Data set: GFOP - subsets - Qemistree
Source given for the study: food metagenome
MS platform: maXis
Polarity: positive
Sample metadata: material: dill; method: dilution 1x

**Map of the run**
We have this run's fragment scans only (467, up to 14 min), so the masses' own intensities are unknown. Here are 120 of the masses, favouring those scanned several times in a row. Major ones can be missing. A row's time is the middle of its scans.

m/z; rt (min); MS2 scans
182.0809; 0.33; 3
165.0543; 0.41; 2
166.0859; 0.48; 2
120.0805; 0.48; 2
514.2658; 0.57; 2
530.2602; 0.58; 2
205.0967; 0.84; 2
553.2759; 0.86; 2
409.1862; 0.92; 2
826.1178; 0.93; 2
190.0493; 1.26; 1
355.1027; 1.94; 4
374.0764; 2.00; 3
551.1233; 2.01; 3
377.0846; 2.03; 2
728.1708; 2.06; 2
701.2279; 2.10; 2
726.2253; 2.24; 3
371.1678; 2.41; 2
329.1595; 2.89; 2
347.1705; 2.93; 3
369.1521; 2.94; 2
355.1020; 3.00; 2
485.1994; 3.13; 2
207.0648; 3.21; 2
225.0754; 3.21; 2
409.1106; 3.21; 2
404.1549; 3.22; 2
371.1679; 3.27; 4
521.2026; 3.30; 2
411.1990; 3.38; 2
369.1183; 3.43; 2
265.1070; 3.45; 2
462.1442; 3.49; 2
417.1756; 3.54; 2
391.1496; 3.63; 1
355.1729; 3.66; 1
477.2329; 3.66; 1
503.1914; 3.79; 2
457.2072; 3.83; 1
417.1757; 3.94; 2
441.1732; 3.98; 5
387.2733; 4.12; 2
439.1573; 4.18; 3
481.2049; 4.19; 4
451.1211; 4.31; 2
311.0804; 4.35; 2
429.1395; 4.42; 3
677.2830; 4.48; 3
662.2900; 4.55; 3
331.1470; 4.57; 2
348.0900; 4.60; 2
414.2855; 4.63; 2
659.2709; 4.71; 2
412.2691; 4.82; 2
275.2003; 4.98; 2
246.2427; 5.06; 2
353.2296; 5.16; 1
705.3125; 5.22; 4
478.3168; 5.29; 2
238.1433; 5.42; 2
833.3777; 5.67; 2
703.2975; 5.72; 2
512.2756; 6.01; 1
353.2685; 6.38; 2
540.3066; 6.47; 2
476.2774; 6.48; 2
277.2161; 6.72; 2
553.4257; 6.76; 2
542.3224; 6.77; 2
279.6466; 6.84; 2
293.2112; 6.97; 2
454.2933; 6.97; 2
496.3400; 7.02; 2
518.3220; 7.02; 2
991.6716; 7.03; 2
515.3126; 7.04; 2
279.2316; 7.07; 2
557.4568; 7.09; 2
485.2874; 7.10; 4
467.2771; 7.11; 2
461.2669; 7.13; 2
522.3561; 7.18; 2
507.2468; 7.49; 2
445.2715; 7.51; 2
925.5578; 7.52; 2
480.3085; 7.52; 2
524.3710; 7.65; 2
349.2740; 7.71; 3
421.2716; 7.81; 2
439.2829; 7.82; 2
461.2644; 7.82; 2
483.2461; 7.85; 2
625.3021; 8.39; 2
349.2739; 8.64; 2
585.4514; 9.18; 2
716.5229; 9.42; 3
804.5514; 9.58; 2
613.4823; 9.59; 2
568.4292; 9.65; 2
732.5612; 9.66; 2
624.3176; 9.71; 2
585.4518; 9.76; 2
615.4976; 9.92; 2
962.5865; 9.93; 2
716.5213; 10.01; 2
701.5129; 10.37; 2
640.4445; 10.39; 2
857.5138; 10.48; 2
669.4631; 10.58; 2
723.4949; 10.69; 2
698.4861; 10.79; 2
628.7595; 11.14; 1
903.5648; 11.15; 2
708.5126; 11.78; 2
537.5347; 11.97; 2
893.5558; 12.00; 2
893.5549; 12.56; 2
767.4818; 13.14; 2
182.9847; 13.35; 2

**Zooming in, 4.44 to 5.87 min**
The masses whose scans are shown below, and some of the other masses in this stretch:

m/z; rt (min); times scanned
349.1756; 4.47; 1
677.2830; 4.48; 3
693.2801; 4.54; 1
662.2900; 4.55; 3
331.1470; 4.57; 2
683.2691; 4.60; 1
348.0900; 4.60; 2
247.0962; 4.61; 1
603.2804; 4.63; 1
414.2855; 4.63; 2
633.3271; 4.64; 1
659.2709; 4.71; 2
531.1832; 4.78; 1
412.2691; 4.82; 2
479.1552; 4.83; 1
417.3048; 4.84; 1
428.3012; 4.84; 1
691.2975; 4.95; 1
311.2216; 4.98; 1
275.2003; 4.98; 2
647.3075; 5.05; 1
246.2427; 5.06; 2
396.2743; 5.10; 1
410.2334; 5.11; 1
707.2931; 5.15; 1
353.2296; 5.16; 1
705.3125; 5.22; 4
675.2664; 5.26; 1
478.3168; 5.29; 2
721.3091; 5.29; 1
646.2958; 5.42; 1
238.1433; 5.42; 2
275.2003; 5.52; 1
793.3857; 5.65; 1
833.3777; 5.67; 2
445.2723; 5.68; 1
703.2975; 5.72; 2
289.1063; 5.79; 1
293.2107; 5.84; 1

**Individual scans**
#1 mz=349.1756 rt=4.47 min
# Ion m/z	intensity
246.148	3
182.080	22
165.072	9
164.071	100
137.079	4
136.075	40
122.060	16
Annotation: Ion formula probably C18H25N2O5+.
Peak assignments:
182.080: C9H12NO3+
164.071: C9H10NO2+
136.075: C8H10NO+
122.060: C7H8NO+

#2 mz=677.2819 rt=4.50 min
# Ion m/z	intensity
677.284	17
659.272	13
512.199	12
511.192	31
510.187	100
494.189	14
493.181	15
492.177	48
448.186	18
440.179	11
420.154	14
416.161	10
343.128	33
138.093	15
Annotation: Ion C35H41N4O10+, likely [M+H]+ of C35H40N4O10; structure open. This scan alone may not settle the call.
Peak assignments:
677.284: C35H41N4O10+ (precursor)
659.272: C35H39N4O9+
512.199: C26H30N3O8+
510.187: C26H28N3O8+
492.177: C26H26N3O7+
448.186: C25H26N3O5+
440.179: C23H26N3O6+
420.154: C23H22N3O5+
416.161: C24H22N3O4+
343.128: C18H19N2O5+

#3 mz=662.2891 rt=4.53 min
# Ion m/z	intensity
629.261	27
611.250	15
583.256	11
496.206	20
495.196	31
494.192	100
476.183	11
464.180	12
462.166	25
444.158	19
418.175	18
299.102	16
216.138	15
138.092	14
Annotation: Small ions: 138.092 C8H12NO+.

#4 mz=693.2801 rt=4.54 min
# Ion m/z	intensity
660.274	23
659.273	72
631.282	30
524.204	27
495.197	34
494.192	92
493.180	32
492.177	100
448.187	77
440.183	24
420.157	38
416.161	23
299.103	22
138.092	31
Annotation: Small ions: 138.092 C8H12NO+.

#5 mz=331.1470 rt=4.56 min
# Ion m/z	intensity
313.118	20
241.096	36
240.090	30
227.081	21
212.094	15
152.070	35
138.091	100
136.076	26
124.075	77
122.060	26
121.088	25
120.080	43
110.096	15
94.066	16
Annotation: Tentative formulas, best first: C18H23N2O2S+ 0.76; C18H20FN2O3+ 0.23. Top candidate: [M+H]+ of C18H22N2O2S. Under C18H23N2O2S+: fragment formulas: 241.096 C14H13N2O2+, 227.081 C13H11N2O2+, 152.070 C8H10NO2+, 138.091 C8H12NO+, 136.076 C8H10NO+, 124.075 C7H10NO+, 122.060 C7H8NO+, 120.080 C8H10N+, 110.096 C7H12N+.

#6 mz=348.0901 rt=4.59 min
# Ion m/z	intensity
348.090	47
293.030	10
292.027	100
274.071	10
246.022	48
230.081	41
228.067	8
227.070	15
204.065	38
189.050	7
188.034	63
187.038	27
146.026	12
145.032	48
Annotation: Likely calcium adduct ion: CaC17H19NO3Na+.

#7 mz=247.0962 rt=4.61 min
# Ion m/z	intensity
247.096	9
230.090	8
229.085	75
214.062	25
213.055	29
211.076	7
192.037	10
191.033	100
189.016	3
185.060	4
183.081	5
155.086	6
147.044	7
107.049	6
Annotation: Ion C14H15O4+, likely [M+H]+ of C14H14O4; structure open. Class: Coumarins and derivatives.
Peak assignments:
247.096: C14H15O4+ (precursor)
229.085: C14H13O3+
214.062: C13H10O3+•
213.055: C13H9O3+
211.076: C14H11O2+
191.033: C10H7O4+
155.086: C12H11+
147.044: C9H7O2+
107.049: C7H7O+

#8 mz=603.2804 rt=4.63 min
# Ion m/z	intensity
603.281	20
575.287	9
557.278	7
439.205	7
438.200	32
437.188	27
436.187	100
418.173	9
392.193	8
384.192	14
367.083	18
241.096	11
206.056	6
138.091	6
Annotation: Ion C33H39N4O7+, likely [M+H]+ of C33H38N4O7; structure open. Class: Tetrapyrroles and derivatives.
Peak assignments:
603.281: C33H39N4O7+ (precursor)
575.287: C32H39N4O6+
557.278: C32H37N4O5+
438.200: C24H28N3O5+
436.187: C24H26N3O5+
384.192: C21H26N3O4+
241.096: C14H13N2O2+
206.056: C9H8N3O3+
138.091: C8H12NO+

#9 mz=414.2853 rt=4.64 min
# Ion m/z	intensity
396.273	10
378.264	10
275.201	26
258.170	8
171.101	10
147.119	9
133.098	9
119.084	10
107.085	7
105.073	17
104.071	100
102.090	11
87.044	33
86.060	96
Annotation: Ion C22H40NO6+, likely [M+H]+ of C22H39NO6; structure open.
Peak assignments:
396.273: C22H38NO5+
378.264: C22H36NO4+
258.170: C13H24NO4+
171.101: C9H15O3+
107.085: C8H11+
104.071: C4H10NO2+
87.044: C4H7O2+
86.060: C4H8NO+

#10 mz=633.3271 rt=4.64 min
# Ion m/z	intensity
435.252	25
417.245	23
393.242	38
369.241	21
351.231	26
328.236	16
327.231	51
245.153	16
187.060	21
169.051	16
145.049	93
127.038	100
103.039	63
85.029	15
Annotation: Ion C34H49O11+, likely [M+H]+ of C34H48O11; structure open.
Peak assignments:
435.252: C28H35O4+
417.245: C21H37O8+
393.242: C26H33O3+
369.241: C24H33O3+
351.231: C24H31O2+
327.231: C22H31O2+
245.153: C16H21O2+
187.060: C8H11O5+
145.049: C6H9O4+
127.038: C6H7O3+
103.039: C4H7O3+
85.029: C4H5O2+

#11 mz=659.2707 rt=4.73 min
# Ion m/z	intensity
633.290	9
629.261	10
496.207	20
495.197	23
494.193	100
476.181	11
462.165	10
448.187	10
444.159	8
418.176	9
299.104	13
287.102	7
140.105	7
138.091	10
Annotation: Ion C35H39N4O9+, likely [M+H]+ of C35H38N4O9; structure open. This scan alone may not settle the call.
Peak assignments:
629.261: C34H37N4O8+
496.207: C26H30N3O7+
476.181: C26H26N3O6+
462.165: C25H24N3O6+
448.187: C25H26N3O5+
418.176: C24H24N3O4+
299.104: C16H15N2O4+
287.102: C15H15N2O4+
138.091: C8H12NO+

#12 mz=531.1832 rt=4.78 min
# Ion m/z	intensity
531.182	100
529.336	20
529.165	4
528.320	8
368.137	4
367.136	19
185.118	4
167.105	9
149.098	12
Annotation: Ion formula probably C25H32NaO11+.

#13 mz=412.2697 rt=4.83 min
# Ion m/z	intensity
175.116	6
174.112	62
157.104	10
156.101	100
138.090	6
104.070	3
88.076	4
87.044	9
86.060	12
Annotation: Ion formula probably C22H38NO6+.
Peak assignments:
174.112: C8H16NO3+
156.101: C8H14NO2+
87.044: C4H7O2+
86.060: C4H8NO+

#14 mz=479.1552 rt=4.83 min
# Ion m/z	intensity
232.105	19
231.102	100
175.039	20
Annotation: Ion formula C23H27O11+; adduct and structure open. Class: Coumarins and derivatives.
Peak assignments:
231.102: C14H15O3+
175.039: C10H7O3+

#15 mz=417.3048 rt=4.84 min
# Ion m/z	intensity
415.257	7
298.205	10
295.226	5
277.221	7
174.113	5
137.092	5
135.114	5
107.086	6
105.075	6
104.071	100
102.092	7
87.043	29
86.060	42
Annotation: Small ions: 107.086 C8H11+, 104.071 C4H10NO2+, 87.043 C4H7O2+, 86.060 C4H8NO+.

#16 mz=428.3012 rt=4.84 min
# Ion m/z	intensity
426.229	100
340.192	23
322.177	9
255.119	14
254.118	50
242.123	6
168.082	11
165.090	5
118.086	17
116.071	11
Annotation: Small ions: 118.086 C5H12NO2+, 116.071 C5H10NO2+.

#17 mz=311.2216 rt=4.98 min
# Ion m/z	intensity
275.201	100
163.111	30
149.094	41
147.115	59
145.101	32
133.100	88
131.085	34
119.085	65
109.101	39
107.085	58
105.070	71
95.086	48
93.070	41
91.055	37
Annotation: Ion formula C18H31O4+; adduct and structure open.
Peak assignments:
275.201: C18H27O2+
163.111: C11H15O+
145.101: C11H13+
133.100: C10H13+
131.085: C10H11+
119.085: C9H11+
109.101: C8H13+
107.085: C8H11+
105.070: C8H9+
95.086: C7H11+
93.070: C7H9+
91.055: C7H7+

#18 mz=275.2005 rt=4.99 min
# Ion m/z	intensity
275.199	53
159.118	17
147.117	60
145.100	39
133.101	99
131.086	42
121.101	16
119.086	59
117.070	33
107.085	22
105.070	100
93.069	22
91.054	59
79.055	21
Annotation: Ion formula C18H27O2+; adduct and structure open. Class: Fatty Acyls.
Peak assignments:
275.199: C18H27O2+ (precursor)
159.118: C12H15+
147.117: C11H15+
145.100: C11H13+
133.101: C10H13+
131.086: C10H11+
121.101: C9H13+
119.086: C9H11+
117.070: C9H9+
107.085: C8H11+
105.070: C8H9+
93.069: C7H9+
91.054: C7H7+
79.055: C6H7+

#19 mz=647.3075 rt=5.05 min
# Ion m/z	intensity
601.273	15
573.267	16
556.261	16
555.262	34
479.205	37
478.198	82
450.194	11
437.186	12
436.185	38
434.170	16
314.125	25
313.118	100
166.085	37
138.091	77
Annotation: Ion formula probably C35H43N4O8+. Class: Tetrapyrroles and derivatives.
Peak assignments:
573.267: C32H37N4O6+
555.262: C32H35N4O5+
479.205: C28H31O7+
478.198: C26H28N3O6+
450.194: C29H26N2O3+•
436.185: C24H26N3O5+
434.170: C24H24N3O5+
314.125: C17H18N2O4+•
313.118: C17H17N2O4+
166.085: C9H12NO2+
138.091: C8H12NO+

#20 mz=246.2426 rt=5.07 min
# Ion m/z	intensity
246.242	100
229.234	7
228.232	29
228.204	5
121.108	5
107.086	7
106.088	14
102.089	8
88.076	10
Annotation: Ion formula C14H32NO2+; adduct and structure open. This scan alone may not settle the call.
Peak assignments:
246.242: C14H32NO2+ (precursor)
228.232: C14H30NO+
107.086: C8H11+

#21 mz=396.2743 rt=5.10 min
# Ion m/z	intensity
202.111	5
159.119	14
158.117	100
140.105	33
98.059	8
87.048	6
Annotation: Ion C22H38NO5+, likely [M+H]+ of C22H37NO5; structure open.
Peak assignments:
158.117: C8H16NO2+
98.059: C5H8NO+
Structure candidates for C22H34O5 [M+NH4]+, most likely first:
Pleuromutilin, C=CC1(C)CC(OC(=O)CO)C2(C)C(C)CCC3(CCC(=O)C32)C(C)C1O, p=14%
not listed, p=86%

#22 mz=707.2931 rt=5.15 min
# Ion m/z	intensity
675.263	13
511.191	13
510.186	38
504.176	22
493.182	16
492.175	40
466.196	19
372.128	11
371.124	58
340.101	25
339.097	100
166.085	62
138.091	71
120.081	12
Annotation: Small ions: 120.081 C8H10N+.

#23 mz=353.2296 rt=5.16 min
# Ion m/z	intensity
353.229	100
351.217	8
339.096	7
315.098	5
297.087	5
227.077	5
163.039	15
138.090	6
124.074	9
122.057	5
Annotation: Ion formula probably C18H34NaO5+. This scan alone may not settle the call.

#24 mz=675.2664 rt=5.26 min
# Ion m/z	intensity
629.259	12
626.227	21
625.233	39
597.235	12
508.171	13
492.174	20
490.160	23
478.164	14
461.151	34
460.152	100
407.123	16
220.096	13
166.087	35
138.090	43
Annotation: Ion formula probably C35H39N4O10+. Class: Tetrapyrroles and derivatives.
Peak assignments:
629.259: C34H37N4O8+
597.235: C33H33N4O7+
508.171: C26H26N3O8+
492.174: C26H26N3O7+
490.160: C26H24N3O7+
478.164: C30H24NO5+
407.123: C22H19N2O6+
220.096: C12H14NO3+
166.087: C9H12NO2+
138.090: C6H10N4+•

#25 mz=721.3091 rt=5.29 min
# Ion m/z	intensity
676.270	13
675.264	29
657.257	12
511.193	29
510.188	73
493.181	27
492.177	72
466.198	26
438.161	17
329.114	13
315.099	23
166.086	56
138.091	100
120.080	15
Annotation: Precursor loses C2H6O to 675.264. Small ions: 120.080 C8H10N+.

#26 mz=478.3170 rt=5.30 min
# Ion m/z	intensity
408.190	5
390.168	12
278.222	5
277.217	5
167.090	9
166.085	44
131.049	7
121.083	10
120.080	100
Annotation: Ion C27H44NO6+, likely [M+H]+ of C27H43NO6; structure open.
Peak assignments:
277.217: C18H29O2+
166.085: C9H12NO2+
131.049: C9H7O+
120.080: C8H10N+

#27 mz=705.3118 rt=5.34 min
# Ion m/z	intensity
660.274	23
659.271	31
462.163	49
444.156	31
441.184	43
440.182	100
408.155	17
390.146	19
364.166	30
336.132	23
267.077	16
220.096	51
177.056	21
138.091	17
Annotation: Precursor loses C2H6O to 659.271. Small ions: 138.091 C8H12NO+.

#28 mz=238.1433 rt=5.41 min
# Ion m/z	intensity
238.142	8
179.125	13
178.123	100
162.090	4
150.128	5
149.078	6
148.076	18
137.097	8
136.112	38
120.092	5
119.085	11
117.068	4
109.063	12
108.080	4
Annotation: Ion C13H20NO3+, likely [M+H]+ of C13H19NO3; structure open.
Peak assignments:
238.142: C13H20NO3+ (precursor)
178.123: C11H16NO+
150.128: C10H16N+
148.076: C9H10NO+
136.112: C9H14N+
119.085: C9H11+

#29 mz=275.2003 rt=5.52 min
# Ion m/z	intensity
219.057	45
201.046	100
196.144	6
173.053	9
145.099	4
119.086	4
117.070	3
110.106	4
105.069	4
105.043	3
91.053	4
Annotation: Ion formula probably C18H27O2+. The call may need more than this one scan. Much of the strong signal is not assigned to this ion.

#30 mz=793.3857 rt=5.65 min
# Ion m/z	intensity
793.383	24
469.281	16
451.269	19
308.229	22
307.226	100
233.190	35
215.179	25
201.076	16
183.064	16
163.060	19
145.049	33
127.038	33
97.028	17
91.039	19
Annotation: Ion formula probably C37H61O18+. Class: Prenol lipids.
Peak assignments:
793.383: C37H61O18+ (precursor)
469.281: C25H41O8+
451.269: C25H39O7+
307.226: C19H31O3+
233.190: C16H25O+
215.179: C16H23+
201.076: C9H13O5+
183.064: C9H11O4+
163.060: C6H11O5+
145.049: C6H9O4+
127.038: C6H7O3+
97.028: C5H5O2+
91.039: C3H7O3+
Structure candidates for C37H60O18 [M+H]+, most likely first:
CC1(C(=O)OC2OC(CO)C(O)C(O)C2O)CCCC2(C)C3CCC4(OC5OC(CO)C(O)C(O)C5OC5OC(CO)C(O)C(O)C5O)CCC3(CCC12)C4, p=16%
C=C1CCC2C(COC3OC(CO)C(O)C(OC4OC(CO)C(O)C(O)C4O)C3O)(CCC3C(C)(C(=O)OC4OC(CO)C(O)C(O)C4O)CCCC23C)C1, p=10%
C=C1CC2CCC3C(C)(C(=O)O)CCCC3(C)C2CCC1OC1OC(CO)C(O)C(OC2OC(CO)C(O)C(O)C2O)C1OC1OC(CO)C(O)C(O)C1O, p=10%
C=C1CC2CCC3C(C)(C(=O)OC4OC(CO)C(O)C(O)C4O)CCCC3(C)C2CCC1OC1OC(CO)C(O)C(OC2OC(CO)C(O)C(O)C2O)C1O, p=10%
C=C1CCC2C(COC3OC(CO)C(O)C(O)C3O)(CCC3C(C)(C(=O)OC4OC(CO)C(O)C(O)C4OC4OC(CO)C(O)C(O)C4O)CCCC23C)C1, p=9%
not listed, p=45%

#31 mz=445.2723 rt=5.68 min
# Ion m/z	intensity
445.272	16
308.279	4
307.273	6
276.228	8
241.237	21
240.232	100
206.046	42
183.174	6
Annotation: [M+Na]+ of C20H42N2O5S; probably CCCCCCCCCCCC(=O)NCCC[N+](C)(C)CC(O)CS(=O)(=O)[O-] or a near isomer. Class: Fatty Acyls.
Peak assignments:
445.272: C20H42N2NaO5S+ (precursor)
276.228: C16H31NNaO+
240.232: C15H30NO+
183.174: C12H23O+

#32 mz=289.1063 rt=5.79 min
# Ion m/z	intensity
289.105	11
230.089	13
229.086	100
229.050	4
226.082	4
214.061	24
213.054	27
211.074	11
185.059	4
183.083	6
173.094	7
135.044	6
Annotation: Ion C16H17O5+, likely [M+H]+ of C16H16O5; structure open.
Peak assignments:
289.105: C16H17O5+ (precursor)
229.086: C14H13O3+
229.050: C13H9O4+
214.061: C13H10O3+•
213.054: C13H9O3+
211.074: C14H11O2+
185.059: C12H9O2+
135.044: C8H7O2+
Structure candidates for C16H16O5 [M+H]+, most likely first:
Marmesin acetate, CC(=O)OC(C)(C)C1Cc2cc3ccc(=O)oc3cc2O1, p=7%
CC(=O)OC(C)(C)C1Cc2c(ccc3ccc(=O)oc23)O1, p=6%
not listed, p=87%

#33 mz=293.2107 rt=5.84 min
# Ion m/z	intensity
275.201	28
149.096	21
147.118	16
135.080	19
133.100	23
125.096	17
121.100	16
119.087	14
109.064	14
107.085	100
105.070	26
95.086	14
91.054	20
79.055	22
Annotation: Ion formula C18H29O3+; adduct and structure open. Class: Fatty Acyls.
Peak assignments:
275.201: C18H27O2+
149.096: C10H13O+
135.080: C9H11O+
133.100: C10H13+
125.096: C8H13O+
121.100: C9H13+
109.064: C7H9O+
107.085: C8H11+
105.070: C8H9+
95.086: C7H11+
91.054: C7H7+

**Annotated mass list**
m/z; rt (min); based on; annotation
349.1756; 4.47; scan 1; tentatively C18H25N2O5+
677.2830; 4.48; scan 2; probably C35H40N4O10 [M+H]+
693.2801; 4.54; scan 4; no label
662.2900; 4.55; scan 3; no label
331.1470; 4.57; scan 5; no label
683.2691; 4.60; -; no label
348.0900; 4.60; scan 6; probably a calcium adduct ion
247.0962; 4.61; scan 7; probably C14H14O4 [M+H]+
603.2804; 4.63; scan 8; probably C33H38N4O7 [M+H]+
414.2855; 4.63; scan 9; probably C22H39NO6 [M+H]+
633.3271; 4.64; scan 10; probably C34H48O11 [M+H]+
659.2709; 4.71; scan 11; probably C35H38N4O9 [M+H]+
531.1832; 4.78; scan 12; tentatively C25H32NaO11+
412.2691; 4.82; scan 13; tentatively C22H38NO6+
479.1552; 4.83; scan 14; C23H27O11+
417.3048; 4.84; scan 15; no label
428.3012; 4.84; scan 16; no label
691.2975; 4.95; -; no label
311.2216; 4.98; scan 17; C18H31O4+
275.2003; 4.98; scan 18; C18H27O2+
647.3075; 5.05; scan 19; tentatively C35H43N4O8+
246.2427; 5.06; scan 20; probably C14H32NO2+
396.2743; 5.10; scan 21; probably C22H37NO5 [M+H]+
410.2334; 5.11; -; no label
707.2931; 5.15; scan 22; no label
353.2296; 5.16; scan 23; tentatively C18H34NaO5+
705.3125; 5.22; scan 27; no label
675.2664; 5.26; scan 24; tentatively C35H39N4O10+
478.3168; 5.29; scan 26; probably C27H43NO6 [M+H]+
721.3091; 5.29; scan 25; no label
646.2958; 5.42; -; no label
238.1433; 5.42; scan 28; probably C13H19NO3 [M+H]+
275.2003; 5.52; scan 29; tentatively C18H27O2+ (the spectrum may be mixed)
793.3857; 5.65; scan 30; tentatively C37H61O18+
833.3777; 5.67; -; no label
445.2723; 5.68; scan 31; likely CCCCCCCCCCCC(=O)NCCC[N+](C)(C)CC(O)CS(=O)(=O)[O-] or an isomer, C20H42N2O5S [M+Na]+, usually a lab contaminant
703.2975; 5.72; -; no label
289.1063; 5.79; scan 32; probably C16H16O5 [M+H]+
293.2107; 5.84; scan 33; C18H29O3+